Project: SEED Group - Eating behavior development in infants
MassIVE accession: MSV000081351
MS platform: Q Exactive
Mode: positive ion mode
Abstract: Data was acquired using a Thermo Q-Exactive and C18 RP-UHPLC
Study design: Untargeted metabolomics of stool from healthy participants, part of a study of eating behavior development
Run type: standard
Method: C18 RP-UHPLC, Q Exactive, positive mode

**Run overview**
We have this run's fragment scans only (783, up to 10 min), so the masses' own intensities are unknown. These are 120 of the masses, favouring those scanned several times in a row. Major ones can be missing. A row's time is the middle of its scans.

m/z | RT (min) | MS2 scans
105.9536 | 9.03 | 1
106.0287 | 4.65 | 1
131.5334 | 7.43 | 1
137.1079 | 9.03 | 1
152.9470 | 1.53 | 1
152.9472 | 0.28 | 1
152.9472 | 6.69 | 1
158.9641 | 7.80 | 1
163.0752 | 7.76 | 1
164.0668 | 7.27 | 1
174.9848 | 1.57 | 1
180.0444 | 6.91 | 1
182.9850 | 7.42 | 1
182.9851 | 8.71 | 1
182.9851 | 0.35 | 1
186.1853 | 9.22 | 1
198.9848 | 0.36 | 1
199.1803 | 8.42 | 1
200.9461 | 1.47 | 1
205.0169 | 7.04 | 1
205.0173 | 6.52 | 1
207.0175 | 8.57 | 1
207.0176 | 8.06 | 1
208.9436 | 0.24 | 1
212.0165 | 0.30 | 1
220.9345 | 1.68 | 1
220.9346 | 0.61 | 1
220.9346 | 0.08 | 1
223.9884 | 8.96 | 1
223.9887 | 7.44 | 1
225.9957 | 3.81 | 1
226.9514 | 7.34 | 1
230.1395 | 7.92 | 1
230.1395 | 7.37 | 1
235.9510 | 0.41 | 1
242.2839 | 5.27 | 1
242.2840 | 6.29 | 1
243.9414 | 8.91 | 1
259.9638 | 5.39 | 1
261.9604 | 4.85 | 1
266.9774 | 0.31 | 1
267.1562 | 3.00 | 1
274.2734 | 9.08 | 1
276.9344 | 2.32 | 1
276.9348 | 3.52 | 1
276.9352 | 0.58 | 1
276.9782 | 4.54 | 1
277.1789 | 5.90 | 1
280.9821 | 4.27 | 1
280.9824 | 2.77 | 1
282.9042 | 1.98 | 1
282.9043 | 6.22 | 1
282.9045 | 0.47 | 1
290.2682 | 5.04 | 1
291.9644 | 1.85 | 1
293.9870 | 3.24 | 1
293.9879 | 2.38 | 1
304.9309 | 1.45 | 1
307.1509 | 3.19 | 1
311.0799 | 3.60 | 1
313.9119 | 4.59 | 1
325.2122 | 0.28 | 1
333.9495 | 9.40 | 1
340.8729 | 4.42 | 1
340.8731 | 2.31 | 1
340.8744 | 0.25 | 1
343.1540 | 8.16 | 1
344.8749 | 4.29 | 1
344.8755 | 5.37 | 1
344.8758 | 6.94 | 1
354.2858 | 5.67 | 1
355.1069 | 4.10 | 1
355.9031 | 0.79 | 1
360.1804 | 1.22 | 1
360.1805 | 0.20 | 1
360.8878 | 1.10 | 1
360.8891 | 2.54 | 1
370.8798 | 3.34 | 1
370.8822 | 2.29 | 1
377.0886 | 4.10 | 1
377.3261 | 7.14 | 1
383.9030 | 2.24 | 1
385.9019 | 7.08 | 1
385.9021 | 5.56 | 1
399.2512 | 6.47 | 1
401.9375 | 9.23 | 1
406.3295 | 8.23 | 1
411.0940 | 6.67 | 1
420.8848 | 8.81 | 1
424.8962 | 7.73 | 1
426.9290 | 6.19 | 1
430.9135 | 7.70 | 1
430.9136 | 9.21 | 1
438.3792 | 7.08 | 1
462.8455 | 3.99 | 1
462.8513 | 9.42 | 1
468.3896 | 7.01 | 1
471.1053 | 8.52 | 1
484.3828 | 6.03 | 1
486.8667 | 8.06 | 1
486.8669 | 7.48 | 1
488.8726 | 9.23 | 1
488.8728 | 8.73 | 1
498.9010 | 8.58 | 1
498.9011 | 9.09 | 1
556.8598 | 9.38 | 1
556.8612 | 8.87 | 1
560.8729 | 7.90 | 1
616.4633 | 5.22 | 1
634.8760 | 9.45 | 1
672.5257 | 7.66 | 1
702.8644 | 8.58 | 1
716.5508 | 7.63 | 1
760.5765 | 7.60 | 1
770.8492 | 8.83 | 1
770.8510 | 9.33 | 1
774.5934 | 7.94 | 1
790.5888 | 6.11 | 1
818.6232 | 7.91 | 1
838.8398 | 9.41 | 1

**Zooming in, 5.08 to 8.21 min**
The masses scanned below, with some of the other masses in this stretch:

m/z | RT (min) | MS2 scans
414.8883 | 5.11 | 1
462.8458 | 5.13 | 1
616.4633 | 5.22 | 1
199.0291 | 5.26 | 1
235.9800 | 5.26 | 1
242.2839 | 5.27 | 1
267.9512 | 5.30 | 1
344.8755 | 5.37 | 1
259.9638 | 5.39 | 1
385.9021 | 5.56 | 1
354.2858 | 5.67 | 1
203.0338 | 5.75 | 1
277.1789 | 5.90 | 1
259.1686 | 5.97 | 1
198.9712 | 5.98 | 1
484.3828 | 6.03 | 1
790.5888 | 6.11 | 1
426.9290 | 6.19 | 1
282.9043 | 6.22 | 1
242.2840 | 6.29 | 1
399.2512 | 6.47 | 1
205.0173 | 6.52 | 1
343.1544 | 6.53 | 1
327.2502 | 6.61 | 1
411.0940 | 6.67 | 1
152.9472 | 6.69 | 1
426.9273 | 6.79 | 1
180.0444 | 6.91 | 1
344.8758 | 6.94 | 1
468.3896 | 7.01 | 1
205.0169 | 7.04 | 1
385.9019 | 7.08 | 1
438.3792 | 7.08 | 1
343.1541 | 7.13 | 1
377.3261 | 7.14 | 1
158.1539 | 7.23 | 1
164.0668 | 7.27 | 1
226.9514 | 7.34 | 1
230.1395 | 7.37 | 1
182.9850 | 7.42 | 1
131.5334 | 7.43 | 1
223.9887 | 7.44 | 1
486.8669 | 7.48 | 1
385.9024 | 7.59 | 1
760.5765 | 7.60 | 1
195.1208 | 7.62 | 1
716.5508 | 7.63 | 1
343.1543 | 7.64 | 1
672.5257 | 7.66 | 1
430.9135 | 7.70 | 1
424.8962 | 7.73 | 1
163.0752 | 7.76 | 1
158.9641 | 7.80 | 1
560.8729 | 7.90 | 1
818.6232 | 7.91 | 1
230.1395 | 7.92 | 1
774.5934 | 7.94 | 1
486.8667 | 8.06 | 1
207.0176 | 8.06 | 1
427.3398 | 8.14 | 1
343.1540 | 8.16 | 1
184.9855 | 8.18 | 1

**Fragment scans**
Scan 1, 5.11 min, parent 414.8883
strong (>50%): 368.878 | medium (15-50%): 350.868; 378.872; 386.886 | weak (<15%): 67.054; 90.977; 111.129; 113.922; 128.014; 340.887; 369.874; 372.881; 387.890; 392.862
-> Reads as inorganic or metal-containing ion.

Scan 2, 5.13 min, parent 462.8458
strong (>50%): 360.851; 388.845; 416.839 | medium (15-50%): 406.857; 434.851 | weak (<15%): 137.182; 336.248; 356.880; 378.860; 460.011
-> Reads as inorganic or metal-containing ion.

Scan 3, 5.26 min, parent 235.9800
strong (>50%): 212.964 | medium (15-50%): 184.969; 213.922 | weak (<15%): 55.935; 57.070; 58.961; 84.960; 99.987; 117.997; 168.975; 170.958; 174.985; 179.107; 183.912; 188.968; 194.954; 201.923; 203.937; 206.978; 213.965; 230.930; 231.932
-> Reads as inorganic or metal-containing ion.

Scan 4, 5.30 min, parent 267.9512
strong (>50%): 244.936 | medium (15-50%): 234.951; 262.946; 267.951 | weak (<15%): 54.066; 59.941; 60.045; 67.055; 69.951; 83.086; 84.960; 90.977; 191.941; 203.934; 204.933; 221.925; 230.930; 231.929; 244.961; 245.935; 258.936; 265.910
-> Reads as inorganic or metal-containing ion.

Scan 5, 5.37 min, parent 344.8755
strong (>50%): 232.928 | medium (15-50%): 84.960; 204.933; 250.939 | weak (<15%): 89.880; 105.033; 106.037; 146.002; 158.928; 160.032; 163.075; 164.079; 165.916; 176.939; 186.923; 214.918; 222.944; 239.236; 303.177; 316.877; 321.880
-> Reads as inorganic or metal-containing ion.

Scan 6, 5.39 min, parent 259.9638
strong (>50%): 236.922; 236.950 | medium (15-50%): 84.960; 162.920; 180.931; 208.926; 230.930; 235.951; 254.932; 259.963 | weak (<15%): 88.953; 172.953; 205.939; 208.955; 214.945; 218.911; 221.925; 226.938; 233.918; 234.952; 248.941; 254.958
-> Reads as inorganic or metal-containing ion.

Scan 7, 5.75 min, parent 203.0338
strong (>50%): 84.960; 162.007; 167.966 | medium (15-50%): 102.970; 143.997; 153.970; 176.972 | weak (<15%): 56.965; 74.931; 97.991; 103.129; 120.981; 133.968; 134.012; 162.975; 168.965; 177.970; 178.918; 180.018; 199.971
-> Reads as inorganic or metal-containing ion.

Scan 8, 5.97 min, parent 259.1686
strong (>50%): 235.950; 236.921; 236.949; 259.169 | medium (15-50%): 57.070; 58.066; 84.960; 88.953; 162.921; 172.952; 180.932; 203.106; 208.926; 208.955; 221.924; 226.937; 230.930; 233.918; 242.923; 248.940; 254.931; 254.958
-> Ion formula probably C17H23O2+. This ion alone may not settle the call. Much of the strong signal is not assigned to this ion.

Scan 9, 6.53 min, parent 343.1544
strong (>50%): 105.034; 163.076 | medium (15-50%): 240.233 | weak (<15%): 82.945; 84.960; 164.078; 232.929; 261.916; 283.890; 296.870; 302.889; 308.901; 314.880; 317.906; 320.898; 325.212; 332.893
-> Ranked ion formulas (unconfirmed): C20H23O5+ 0.27. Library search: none.

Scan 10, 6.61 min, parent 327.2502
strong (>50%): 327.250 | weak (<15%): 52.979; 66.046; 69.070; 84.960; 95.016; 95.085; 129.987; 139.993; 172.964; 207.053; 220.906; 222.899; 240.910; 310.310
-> Ion formula probably C17H36NaO4+. This ion alone may not settle the call.

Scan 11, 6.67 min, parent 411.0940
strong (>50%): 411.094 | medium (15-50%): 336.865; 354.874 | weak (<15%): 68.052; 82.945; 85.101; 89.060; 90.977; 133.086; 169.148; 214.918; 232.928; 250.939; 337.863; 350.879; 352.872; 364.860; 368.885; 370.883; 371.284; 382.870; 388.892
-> No confident formula. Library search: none.

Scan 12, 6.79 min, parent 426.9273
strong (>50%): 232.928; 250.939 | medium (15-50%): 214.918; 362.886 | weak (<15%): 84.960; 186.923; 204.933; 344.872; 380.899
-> Reads as inorganic or metal-containing ion.

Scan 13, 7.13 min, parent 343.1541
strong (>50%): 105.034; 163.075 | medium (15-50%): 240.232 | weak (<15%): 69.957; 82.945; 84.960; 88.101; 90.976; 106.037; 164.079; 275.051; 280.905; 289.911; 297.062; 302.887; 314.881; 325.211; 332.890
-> Ranked ion formulas (unconfirmed): C20H23O5+ 0.27. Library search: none.

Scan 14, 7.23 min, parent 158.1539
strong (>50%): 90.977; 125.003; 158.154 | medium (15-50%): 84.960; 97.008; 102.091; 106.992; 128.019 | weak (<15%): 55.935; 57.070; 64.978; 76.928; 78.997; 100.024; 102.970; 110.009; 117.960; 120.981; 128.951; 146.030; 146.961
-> Ion formula probably C9H20NO+. The call may need more than this one scan. Much of the strong signal is not assigned to this ion.

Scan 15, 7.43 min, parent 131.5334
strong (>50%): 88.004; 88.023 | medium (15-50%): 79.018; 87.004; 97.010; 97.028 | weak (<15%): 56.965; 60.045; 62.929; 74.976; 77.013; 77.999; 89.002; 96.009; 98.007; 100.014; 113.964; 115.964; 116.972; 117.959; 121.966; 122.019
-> No confident formula. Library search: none.

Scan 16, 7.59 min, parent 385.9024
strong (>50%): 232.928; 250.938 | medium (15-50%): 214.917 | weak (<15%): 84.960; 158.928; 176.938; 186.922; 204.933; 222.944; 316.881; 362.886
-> Reads as inorganic or metal-containing ion.

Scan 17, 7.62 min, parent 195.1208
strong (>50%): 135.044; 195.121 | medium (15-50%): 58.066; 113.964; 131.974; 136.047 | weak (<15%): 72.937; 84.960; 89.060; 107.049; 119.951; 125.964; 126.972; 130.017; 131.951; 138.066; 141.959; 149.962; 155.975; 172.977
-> Tentatively (4-carboxyphenyl)methyl-trimethylazanium, C[N+](C)(C)Cc1ccc(C(=O)O)cc1 (C11H16NO2, [M]+). The selected precursor is its M+1 isotope peak.

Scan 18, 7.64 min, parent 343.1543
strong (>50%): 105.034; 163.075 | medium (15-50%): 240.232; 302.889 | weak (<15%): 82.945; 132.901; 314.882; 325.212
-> Tentatively Di(propylene glycol) dibenzoate, CC(COCC(C)OC(=O)c1ccccc1)OC(=O)c1ccccc1 (C20H22O5, [M+H]+). A better scan would help confirm this.
Fragment ions: 105.034 C7H5O+ | 163.075 C10H11O2+
Candidates for C20H22O5 [M+H]+, with the chance of each: Di(propylene glycol) dibenzoate, CC(COCC(C)OC(=O)c1ccccc1)OC(=O)c1ccccc1: 54% | 3-(3-benzoyloxypropoxy)propyl benzoate, O=C(OCCCOCCCOC(=O)c1ccccc1)c1ccccc1: 16% | 2-(2-benzoyloxypropoxy)propyl benzoate, CC(COC(=O)c1ccccc1)OCC(C)OC(=O)c1ccccc1: 11% | 3-(2-benzoyloxypropoxy)propyl benzoate, CC(COCCCOC(=O)c1ccccc1)OC(=O)c1ccccc1: 7% | none of these: 12%

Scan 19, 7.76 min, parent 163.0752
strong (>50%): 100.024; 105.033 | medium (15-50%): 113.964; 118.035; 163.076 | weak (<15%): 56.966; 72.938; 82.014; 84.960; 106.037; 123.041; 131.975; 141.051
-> Ion formula C10H11O2+; adduct and structure open.

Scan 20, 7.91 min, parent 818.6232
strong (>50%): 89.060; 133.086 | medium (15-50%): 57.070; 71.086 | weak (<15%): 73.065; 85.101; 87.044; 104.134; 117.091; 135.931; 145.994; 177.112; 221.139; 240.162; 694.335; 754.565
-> [M+NH4]+ of C41H84O14; a weak lead is CCCCCCCCCCCCCCCOCCOCCOCCOCCOCCOCCOCCOCCOCCOCCOCCOCCOCCO or something close to it.
Fragment ions: 57.070 C4H9+ | 71.086 C5H11+ | 73.065 C4H9O+ | 85.101 C6H13+ | 87.044 C4H7O2+ | 89.060 C4H9O2+ | 117.091 C6H13O2+ | 133.086 C6H13O3+ | 177.112 C8H17O4+ | 221.139 C10H21O5+ | 754.565 C39H80NO12+

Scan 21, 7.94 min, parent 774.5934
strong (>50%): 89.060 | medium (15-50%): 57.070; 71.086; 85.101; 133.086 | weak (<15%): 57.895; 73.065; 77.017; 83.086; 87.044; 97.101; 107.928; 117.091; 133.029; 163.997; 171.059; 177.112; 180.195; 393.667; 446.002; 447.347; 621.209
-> [M+NH4]+ of C39H80O13; a weak lead is CCCCCCCCCCCCCCCOCCOCCOCCOCCOCCOCCOCCOCCOCCOCCOCCOCCO or something close to it. Likely class: Organooxygen compounds.
Fragment ions: 57.070 C4H9+ | 71.086 C5H11+ | 73.065 C4H9O+ | 85.101 C6H13+ | 87.044 C4H7O2+ | 89.060 C4H9O2+ | 97.101 C7H13+ | 117.091 C6H13O2+ | 133.086 C6H13O3+ | 177.112 C8H17O4+

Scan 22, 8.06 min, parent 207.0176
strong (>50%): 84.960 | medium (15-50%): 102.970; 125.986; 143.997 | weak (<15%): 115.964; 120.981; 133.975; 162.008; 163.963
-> Reads as inorganic or metal-containing ion.

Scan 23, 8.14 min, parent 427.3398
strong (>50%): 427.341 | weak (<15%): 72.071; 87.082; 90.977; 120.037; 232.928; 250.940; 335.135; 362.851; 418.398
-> Ion formula probably C23H48NaO5+. This ion alone may not settle the call.

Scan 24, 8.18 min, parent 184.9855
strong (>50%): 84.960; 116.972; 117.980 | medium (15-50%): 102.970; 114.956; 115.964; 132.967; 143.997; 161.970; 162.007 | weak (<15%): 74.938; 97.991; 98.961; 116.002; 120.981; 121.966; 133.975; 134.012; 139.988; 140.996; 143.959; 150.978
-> Reads as inorganic or metal-containing ion.

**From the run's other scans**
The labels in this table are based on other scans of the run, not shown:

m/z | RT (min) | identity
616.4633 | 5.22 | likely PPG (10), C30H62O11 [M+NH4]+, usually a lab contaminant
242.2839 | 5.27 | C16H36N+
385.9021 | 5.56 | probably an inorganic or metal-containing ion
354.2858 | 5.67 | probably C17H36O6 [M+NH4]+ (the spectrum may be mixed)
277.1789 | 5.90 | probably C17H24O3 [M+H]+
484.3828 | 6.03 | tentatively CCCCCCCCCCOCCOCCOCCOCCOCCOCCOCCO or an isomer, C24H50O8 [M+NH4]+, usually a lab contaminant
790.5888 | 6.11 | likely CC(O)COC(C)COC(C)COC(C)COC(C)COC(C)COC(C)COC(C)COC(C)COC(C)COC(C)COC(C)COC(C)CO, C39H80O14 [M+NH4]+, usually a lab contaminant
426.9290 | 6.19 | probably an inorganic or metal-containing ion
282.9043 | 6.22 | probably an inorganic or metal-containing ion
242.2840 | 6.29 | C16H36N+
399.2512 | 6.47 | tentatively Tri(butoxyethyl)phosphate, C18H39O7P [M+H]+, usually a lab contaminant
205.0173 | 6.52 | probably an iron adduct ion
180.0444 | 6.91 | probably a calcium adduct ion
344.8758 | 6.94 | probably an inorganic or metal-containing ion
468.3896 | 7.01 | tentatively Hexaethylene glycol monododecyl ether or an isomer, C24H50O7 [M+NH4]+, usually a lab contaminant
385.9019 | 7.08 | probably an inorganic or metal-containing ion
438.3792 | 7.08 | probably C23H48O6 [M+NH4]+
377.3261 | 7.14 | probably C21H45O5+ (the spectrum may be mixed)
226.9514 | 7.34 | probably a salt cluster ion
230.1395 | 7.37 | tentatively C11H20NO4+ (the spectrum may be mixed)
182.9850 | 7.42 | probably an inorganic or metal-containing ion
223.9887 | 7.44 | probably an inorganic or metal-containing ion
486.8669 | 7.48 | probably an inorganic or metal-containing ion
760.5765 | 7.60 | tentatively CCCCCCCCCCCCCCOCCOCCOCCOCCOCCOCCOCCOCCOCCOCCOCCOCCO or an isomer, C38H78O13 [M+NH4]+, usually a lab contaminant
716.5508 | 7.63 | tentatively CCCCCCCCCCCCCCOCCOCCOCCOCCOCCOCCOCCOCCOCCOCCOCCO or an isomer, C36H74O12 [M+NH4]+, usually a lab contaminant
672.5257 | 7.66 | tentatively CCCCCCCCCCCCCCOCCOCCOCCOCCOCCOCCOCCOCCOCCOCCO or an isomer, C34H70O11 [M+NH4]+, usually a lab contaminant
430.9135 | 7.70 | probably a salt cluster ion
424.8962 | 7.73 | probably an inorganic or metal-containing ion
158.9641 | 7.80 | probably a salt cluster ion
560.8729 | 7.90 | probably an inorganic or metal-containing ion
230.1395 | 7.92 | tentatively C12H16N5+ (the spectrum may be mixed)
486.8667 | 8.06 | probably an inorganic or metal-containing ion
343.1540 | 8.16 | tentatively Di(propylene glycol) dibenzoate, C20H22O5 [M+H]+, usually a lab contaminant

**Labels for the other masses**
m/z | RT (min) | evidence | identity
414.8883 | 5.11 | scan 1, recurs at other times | probably an inorganic or metal-containing ion (perhaps background, or a peak's tail)
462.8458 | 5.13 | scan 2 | probably an inorganic or metal-containing ion
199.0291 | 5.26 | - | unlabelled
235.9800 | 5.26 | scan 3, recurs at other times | probably an inorganic or metal-containing ion (perhaps background, or a peak's tail)
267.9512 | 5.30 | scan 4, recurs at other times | probably an inorganic or metal-containing ion (perhaps background, or a peak's tail)
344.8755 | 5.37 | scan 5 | probably an inorganic or metal-containing ion
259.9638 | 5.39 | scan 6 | probably an inorganic or metal-containing ion
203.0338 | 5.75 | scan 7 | probably an inorganic or metal-containing ion
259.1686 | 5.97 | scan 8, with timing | probably [M+H-H2O]+ of the molecule that gives 277.1789 (C17H24O3)
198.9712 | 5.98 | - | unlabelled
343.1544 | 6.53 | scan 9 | unlabelled
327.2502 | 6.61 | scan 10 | tentatively C17H36NaO4+
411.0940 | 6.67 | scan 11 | unlabelled
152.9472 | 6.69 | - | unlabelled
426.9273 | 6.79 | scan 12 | probably an inorganic or metal-containing ion
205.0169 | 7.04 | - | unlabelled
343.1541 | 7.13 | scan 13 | unlabelled
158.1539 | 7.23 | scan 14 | tentatively C9H20NO+ (the spectrum may be mixed)
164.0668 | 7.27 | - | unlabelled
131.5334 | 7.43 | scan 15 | unlabelled
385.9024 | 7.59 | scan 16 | probably an inorganic or metal-containing ion
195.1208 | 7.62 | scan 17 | perhaps an isotope peak of C11H16NO2+
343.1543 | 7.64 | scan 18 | tentatively Di(propylene glycol) dibenzoate, C20H22O5 [M+H]+, usually a lab contaminant
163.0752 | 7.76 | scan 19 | probably C10H11O2+
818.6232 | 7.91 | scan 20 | tentatively CCCCCCCCCCCCCCCOCCOCCOCCOCCOCCOCCOCCOCCOCCOCCOCCOCCOCCO or an isomer, C41H84O14 [M+NH4]+, usually a lab contaminant
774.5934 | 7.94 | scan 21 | tentatively CCCCCCCCCCCCCCCOCCOCCOCCOCCOCCOCCOCCOCCOCCOCCOCCOCCO or an isomer, C39H80O13 [M+NH4]+, usually a lab contaminant
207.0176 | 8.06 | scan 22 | probably an inorganic or metal-containing ion
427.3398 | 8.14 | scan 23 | tentatively C23H48NaO5+
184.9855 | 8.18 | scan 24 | probably an inorganic or metal-containing ion

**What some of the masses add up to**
- At 5.90 min, 2 masses probably come from one molecule, C17H24O3: 277.1789 [M+H]+ and 259.1686 [M+H-H2O]+.